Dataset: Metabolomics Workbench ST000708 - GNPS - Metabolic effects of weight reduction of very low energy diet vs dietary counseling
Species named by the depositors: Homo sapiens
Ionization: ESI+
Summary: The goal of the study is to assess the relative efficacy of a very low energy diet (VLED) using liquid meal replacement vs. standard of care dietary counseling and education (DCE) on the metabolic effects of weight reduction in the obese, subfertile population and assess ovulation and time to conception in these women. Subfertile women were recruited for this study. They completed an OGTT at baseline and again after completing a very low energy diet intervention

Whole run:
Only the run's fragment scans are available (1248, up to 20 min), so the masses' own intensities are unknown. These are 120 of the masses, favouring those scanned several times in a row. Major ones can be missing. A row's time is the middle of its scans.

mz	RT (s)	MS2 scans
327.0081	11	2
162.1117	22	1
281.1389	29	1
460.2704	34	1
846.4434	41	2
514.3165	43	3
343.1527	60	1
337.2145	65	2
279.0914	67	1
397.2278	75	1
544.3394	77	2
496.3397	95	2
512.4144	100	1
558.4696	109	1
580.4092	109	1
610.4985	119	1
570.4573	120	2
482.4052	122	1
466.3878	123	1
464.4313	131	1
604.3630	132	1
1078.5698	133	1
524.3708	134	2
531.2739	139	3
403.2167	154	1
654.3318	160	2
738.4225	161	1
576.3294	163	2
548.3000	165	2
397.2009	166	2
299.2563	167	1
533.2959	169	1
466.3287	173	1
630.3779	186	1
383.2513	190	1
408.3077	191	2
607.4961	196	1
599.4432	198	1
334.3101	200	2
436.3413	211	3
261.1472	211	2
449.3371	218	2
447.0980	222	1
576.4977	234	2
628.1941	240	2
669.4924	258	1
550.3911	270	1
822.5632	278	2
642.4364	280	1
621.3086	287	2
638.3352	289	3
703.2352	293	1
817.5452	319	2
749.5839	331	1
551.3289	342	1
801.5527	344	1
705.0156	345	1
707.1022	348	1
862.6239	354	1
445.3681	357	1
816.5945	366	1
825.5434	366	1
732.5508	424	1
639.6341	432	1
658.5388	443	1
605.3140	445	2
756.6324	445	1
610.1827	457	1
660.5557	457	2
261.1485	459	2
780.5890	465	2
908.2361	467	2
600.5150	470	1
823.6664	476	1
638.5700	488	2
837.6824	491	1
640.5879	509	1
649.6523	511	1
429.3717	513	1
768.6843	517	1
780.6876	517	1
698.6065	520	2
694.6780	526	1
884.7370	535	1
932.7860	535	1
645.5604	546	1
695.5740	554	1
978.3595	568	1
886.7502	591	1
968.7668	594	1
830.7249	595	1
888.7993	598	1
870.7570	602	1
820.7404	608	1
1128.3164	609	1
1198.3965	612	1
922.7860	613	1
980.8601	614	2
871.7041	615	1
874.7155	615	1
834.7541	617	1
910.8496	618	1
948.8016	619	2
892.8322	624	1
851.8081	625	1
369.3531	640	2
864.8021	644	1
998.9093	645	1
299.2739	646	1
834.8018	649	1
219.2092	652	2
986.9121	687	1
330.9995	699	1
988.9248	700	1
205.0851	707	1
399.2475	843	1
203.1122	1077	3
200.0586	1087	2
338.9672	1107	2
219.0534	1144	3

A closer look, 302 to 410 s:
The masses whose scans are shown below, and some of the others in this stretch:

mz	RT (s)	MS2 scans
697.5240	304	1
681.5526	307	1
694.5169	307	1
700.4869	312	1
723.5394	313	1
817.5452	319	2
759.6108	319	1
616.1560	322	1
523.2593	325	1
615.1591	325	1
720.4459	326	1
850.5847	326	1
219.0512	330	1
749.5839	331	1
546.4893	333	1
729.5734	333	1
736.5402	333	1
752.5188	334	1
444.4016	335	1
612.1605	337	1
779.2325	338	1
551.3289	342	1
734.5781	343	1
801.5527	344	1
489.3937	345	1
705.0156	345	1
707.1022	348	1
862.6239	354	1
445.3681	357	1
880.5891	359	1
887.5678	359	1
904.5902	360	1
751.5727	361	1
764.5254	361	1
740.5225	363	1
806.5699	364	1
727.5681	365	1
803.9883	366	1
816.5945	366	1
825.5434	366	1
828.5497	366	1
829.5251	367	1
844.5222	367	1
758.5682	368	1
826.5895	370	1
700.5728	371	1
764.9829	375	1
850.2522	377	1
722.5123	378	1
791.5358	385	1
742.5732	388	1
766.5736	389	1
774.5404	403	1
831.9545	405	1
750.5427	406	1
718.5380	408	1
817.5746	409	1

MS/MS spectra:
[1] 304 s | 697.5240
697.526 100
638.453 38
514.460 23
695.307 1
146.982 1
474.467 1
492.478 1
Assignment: Lipid SM 32:1;O2 (C37H75N2O6P, [M+Na]+); chains and positions are not fixed. Estimated probability 0.96.
Annotated peaks: m/z 638.453 C34H66NNaO6P+ (loss of C3H9N) | m/z 697.526 C37H75N2NaO6P+ precursor

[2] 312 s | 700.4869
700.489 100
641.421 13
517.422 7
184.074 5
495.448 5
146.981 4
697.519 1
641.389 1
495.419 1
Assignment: A weak lead: PC 28:0, C36H72NO8P, [M+Na]+. Estimated probability 0.65.
Annotated peaks: m/z 641.421 C33H63NaO8P+ (loss of C3H9N) | m/z 700.489 C36H72NNaO8P+ precursor

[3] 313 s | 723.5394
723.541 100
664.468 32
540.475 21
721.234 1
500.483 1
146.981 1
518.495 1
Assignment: Ion C39H77N2NaO6P+, likely [M+Na]+ of C39H77N2O6P; structure open. Estimated probability 0.97. Class: Sphingolipids.
Annotated peaks: m/z 664.468 C36H68NNaO6P+ (loss of C3H9N) | m/z 723.541 C39H77N2NaO6P+ precursor

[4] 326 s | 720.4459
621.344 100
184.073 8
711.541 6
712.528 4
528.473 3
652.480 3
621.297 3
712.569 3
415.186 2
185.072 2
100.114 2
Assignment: Tentative formulas, best first: C36H67NO11P+ 0.19. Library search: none.

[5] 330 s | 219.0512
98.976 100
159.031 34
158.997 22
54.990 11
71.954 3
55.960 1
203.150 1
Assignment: Likely metal adduct ion. Estimated probability 0.60.

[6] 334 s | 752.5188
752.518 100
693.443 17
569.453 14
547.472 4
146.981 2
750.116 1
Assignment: Ion C40H76NNaO8P+, likely [M+Na]+ of C40H76NO8P; structure open. Estimated probability 0.98.
Annotated peaks: m/z 146.981 C2H5NaO4P+ | m/z 693.443 C37H67NaO8P+ (loss of C3H9N) | m/z 752.518 C40H76NNaO8P+ precursor

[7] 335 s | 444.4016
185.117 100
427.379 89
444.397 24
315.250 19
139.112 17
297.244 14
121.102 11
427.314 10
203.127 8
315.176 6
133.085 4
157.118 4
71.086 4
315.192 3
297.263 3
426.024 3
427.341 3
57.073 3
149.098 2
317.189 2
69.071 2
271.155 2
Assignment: Ion C26H54NO4+, likely [M+NH4]+ of C26H50O4; structure open. Estimated probability 0.99.
Annotated peaks: m/z 121.102 C9H13+ | m/z 139.112 C9H15O+ | m/z 185.117 C10H17O3+ | m/z 203.127 C10H19O4+ | m/z 427.379 C26H51O4+ (loss of NH3)

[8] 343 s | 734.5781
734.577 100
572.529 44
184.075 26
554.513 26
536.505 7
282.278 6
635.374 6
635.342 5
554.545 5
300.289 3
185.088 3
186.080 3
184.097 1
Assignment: Neutral losses: C6H10O5 to 572.529, C6H12O6 to 554.513. Tentative formulas, best first: C40H80NO10+ 0.66. If right, neutral C40H79NO10, [M+H]+. Under C40H80NO10+: fragment formulas: 572.529 C34H70NO5+, 554.513 C34H68NO4+, 536.505 C34H66NO3+, 300.289 C18H38NO2+, 282.278 C18H36NO+, 184.075 C12H10NO+. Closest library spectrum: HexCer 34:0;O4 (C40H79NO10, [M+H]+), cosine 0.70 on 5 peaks; too weak to name it. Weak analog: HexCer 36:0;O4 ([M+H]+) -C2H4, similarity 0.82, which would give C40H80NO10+.

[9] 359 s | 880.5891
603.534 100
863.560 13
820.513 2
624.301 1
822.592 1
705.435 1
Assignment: [M+NH4]+ of PI 36:2, C45H83O13P (rule-based lipid annotation).
Annotated peaks: m/z 603.534 C39H71O4+ | m/z 863.560 C45H84O13P+ (loss of NH3)

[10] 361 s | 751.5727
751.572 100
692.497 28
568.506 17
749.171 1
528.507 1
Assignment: Lipid SM 36:2;O2 (C41H81N2O6P, [M+Na]+); chains and positions are not fixed. Estimated probability 0.96.
Annotated peaks: m/z 692.497 C38H72NNaO6P+ (loss of C3H9N) | m/z 751.572 C41H81N2NaO6P+ precursor

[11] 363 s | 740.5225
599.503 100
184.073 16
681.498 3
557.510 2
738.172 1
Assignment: Composition C41H75NO8P+; not identified further. Estimated probability 0.99. Class: Glycerophospholipids.
Annotated peaks: m/z 184.073 C5H15NO4P+ | m/z 599.503 C39H67O4+

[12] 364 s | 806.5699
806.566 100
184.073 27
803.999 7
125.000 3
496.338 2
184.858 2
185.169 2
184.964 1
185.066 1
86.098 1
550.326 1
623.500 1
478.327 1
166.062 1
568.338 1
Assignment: PC 38:6, C46H80NO8P, [M+H]+; phosphatidylcholine by its class-specific fragments.
Annotated peaks: m/z 86.098 C5H12N+ | m/z 125.000 C2H6O4P+ | m/z 184.073 C5H15NO4P+ | m/z 496.338 C24H51NO7P+ | m/z 550.326 C30H49NO6P+ | m/z 806.566 C46H81NO8P+ precursor

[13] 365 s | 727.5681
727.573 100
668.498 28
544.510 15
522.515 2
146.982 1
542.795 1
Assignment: Ion C39H81N2NaO6P+, likely [M+Na]+ of C39H81N2O6P; structure open. This scan alone may not settle the call. Estimated probability 0.71.
Annotated peaks: m/z 668.498 C36H72NNaO6P+ (loss of C3H9N) | m/z 727.573 C39H81N2NaO6P+ precursor

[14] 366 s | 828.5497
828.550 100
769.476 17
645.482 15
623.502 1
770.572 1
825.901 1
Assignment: Elutes with scan 12, and the two masses fit one molecule, C46H80NO8P, as [M+H]+ there and [M+Na]+ here. That would make the ion C46H80NNaO8P+.
Annotated peaks: m/z 769.476 C43H71NaO8P+ (loss of C3H9N) | m/z 828.550 C46H80NNaO8P+ precursor

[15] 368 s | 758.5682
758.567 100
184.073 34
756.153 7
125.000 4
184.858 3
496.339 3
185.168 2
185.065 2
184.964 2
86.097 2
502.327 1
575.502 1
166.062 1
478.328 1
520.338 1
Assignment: Fragments are those of a phosphatidylcholine. Mass fits PC 34:2, C42H80NO8P, as [M+H]+.
Annotated peaks: m/z 86.097 C5H12N+ | m/z 125.000 C2H6O4P+ | m/z 184.073 C5H15NO4P+ | m/z 496.339 C24H51NO7P+ | m/z 758.567 C42H81NO8P+ precursor

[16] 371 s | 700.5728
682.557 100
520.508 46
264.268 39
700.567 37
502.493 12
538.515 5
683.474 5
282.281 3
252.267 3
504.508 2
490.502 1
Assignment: Level 3: HexCer 18:1;O2/16:0 | C40H77NO8 | [M+H]+.
Annotated peaks: m/z 264.268 C18H34N+ | m/z 520.508 C34H66NO2+ | m/z 682.557 C40H76NO7+ (loss of H2O) | m/z 700.567 C40H78NO8+ precursor

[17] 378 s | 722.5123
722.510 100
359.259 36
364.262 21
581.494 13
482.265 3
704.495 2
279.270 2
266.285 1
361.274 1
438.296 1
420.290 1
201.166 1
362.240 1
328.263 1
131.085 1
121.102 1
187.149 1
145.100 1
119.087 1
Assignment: Ion C41H73NO7P+, likely [M+H]+ of C41H72NO7P; structure open. Estimated probability 0.99. Class: Glycerophospholipids.
Annotated peaks: m/z 279.270 C19H35O+ | m/z 359.259 C23H35O3+ | m/z 482.265 C25H41NO6P+ | m/z 581.494 C39H65O3+ | m/z 722.510 C41H73NO7P+ precursor

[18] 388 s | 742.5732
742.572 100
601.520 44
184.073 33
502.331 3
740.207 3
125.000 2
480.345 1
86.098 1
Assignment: [M+H]+ of PC O-34:3, C42H80NO7P (rule-based lipid annotation).
Annotated peaks: m/z 184.073 C5H15NO4P+ | m/z 502.331 C26H49NO6P+ | m/z 601.520 C39H69O4+ | m/z 742.572 C42H81NO7P+ precursor

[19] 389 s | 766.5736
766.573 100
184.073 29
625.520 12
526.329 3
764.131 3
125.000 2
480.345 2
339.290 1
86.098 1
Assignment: Lipid: PC O-36:5 (C44H80NO7P, [M+H]+).
Annotated peaks: m/z 125.000 C2H6O4P+ | m/z 184.073 C5H15NO4P+ | m/z 480.345 C24H51NO6P+ | m/z 526.329 C28H49NO6P+ | m/z 766.573 C44H81NO7P+ precursor

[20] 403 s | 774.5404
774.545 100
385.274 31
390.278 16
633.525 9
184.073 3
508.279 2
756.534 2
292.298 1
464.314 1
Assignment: Composition C45H77NO7P+; not identified further. Estimated probability 1.00. Class: Glycerophospholipids.
Annotated peaks: m/z 184.073 C5H15NO4P+ | m/z 508.279 C27H43NO6P+ | m/z 633.525 C43H69O3+ | m/z 756.534 C45H75NO6P+ (loss of H2O) | m/z 774.545 C45H77NO7P+ precursor

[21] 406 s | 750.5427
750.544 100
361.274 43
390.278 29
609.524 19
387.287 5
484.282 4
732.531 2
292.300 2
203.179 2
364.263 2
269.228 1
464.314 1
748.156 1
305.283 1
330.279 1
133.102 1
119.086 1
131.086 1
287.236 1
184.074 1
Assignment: Ion C43H77NO7P+, likely [M+H]+ of C43H76NO7P; structure open. Estimated probability 0.99.
Annotated peaks: m/z 203.179 C15H23+ | m/z 292.300 C20H38N+ | m/z 361.274 C23H37O3+ | m/z 387.287 C25H39O3+ | m/z 484.282 C25H43NO6P+ | m/z 609.524 C41H69O3+ | m/z 732.531 C43H75NO6P+ (loss of H2O) | m/z 750.544 C43H77NO7P+ precursor

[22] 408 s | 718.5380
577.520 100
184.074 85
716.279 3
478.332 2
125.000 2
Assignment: Composition C39H77NO8P+; not identified further. Estimated probability 0.99.
Annotated peaks: m/z 184.074 C5H15NO4P+ | m/z 577.520 C37H69O4+

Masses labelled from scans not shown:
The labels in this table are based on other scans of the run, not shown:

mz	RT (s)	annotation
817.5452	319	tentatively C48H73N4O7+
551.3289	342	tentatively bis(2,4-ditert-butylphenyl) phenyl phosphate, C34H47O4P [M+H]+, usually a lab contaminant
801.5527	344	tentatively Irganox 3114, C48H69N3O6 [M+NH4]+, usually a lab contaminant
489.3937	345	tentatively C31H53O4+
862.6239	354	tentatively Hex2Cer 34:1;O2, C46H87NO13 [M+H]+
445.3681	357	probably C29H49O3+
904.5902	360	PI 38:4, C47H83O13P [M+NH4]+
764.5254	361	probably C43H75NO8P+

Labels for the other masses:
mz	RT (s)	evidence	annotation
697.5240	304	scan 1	SM 32:1;O2, C37H75N2O6P [M+Na]+
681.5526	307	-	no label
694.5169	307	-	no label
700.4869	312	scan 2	tentatively PC 28:0, C36H72NO8P [M+Na]+
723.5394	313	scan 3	probably C39H77N2O6P [M+Na]+
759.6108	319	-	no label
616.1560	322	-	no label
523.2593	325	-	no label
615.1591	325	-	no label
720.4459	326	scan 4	no label
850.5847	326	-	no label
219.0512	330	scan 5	probably a metal adduct ion
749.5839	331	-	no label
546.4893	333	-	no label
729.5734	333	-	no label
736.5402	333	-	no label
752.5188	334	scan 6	probably C40H76NO8P [M+Na]+
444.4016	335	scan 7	probably C26H50O4 [M+NH4]+
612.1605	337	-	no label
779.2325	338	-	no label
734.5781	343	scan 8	no label
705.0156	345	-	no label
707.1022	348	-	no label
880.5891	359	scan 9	PI 36:2, C45H83O13P [M+NH4]+
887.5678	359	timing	probably [M+H]+ of the molecule that gives 904.5902 (PI 38:4)
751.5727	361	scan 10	SM 36:2;O2, C41H81N2O6P [M+Na]+
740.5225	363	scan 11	C41H75NO8P+
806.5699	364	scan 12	PC 38:6, C46H80NO8P [M+H]+
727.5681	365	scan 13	probably C39H81N2O6P [M+Na]+
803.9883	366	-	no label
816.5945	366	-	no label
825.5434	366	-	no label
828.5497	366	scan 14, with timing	probably [M+Na]+ of the molecule that gives 806.5699 (PC 38:6)
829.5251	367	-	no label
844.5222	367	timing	probably [M+K]+ of the molecule that gives 806.5699 (PC 38:6)
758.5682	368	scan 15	PC 34:2, C42H80NO8P [M+H]+
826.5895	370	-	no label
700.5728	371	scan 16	HexCer 18:1;O2/16:0, C40H77NO8 [M+H]+
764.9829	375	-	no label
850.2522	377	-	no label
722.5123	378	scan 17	probably C41H72NO7P [M+H]+
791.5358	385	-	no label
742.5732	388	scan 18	PC O-34:3, C42H80NO7P [M+H]+
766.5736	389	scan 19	PC O-36:5, C44H80NO7P [M+H]+
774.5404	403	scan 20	C45H77NO7P+
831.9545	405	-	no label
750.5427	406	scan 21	probably C43H76NO7P [M+H]+
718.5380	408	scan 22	C39H77NO8P+
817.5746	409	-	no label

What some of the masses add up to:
- At 360 s, 2 masses probably come from one molecule, PI 38:4 (C47H83O13P): 904.5902 [M+NH4]+ and 887.5678 [M+H]+.
- At 364 s, 3 masses probably come from one molecule, PC 38:6 (C46H80NO8P): 806.5699 [M+H]+, 828.5497 [M+Na]+ and 844.5222 [M+K]+.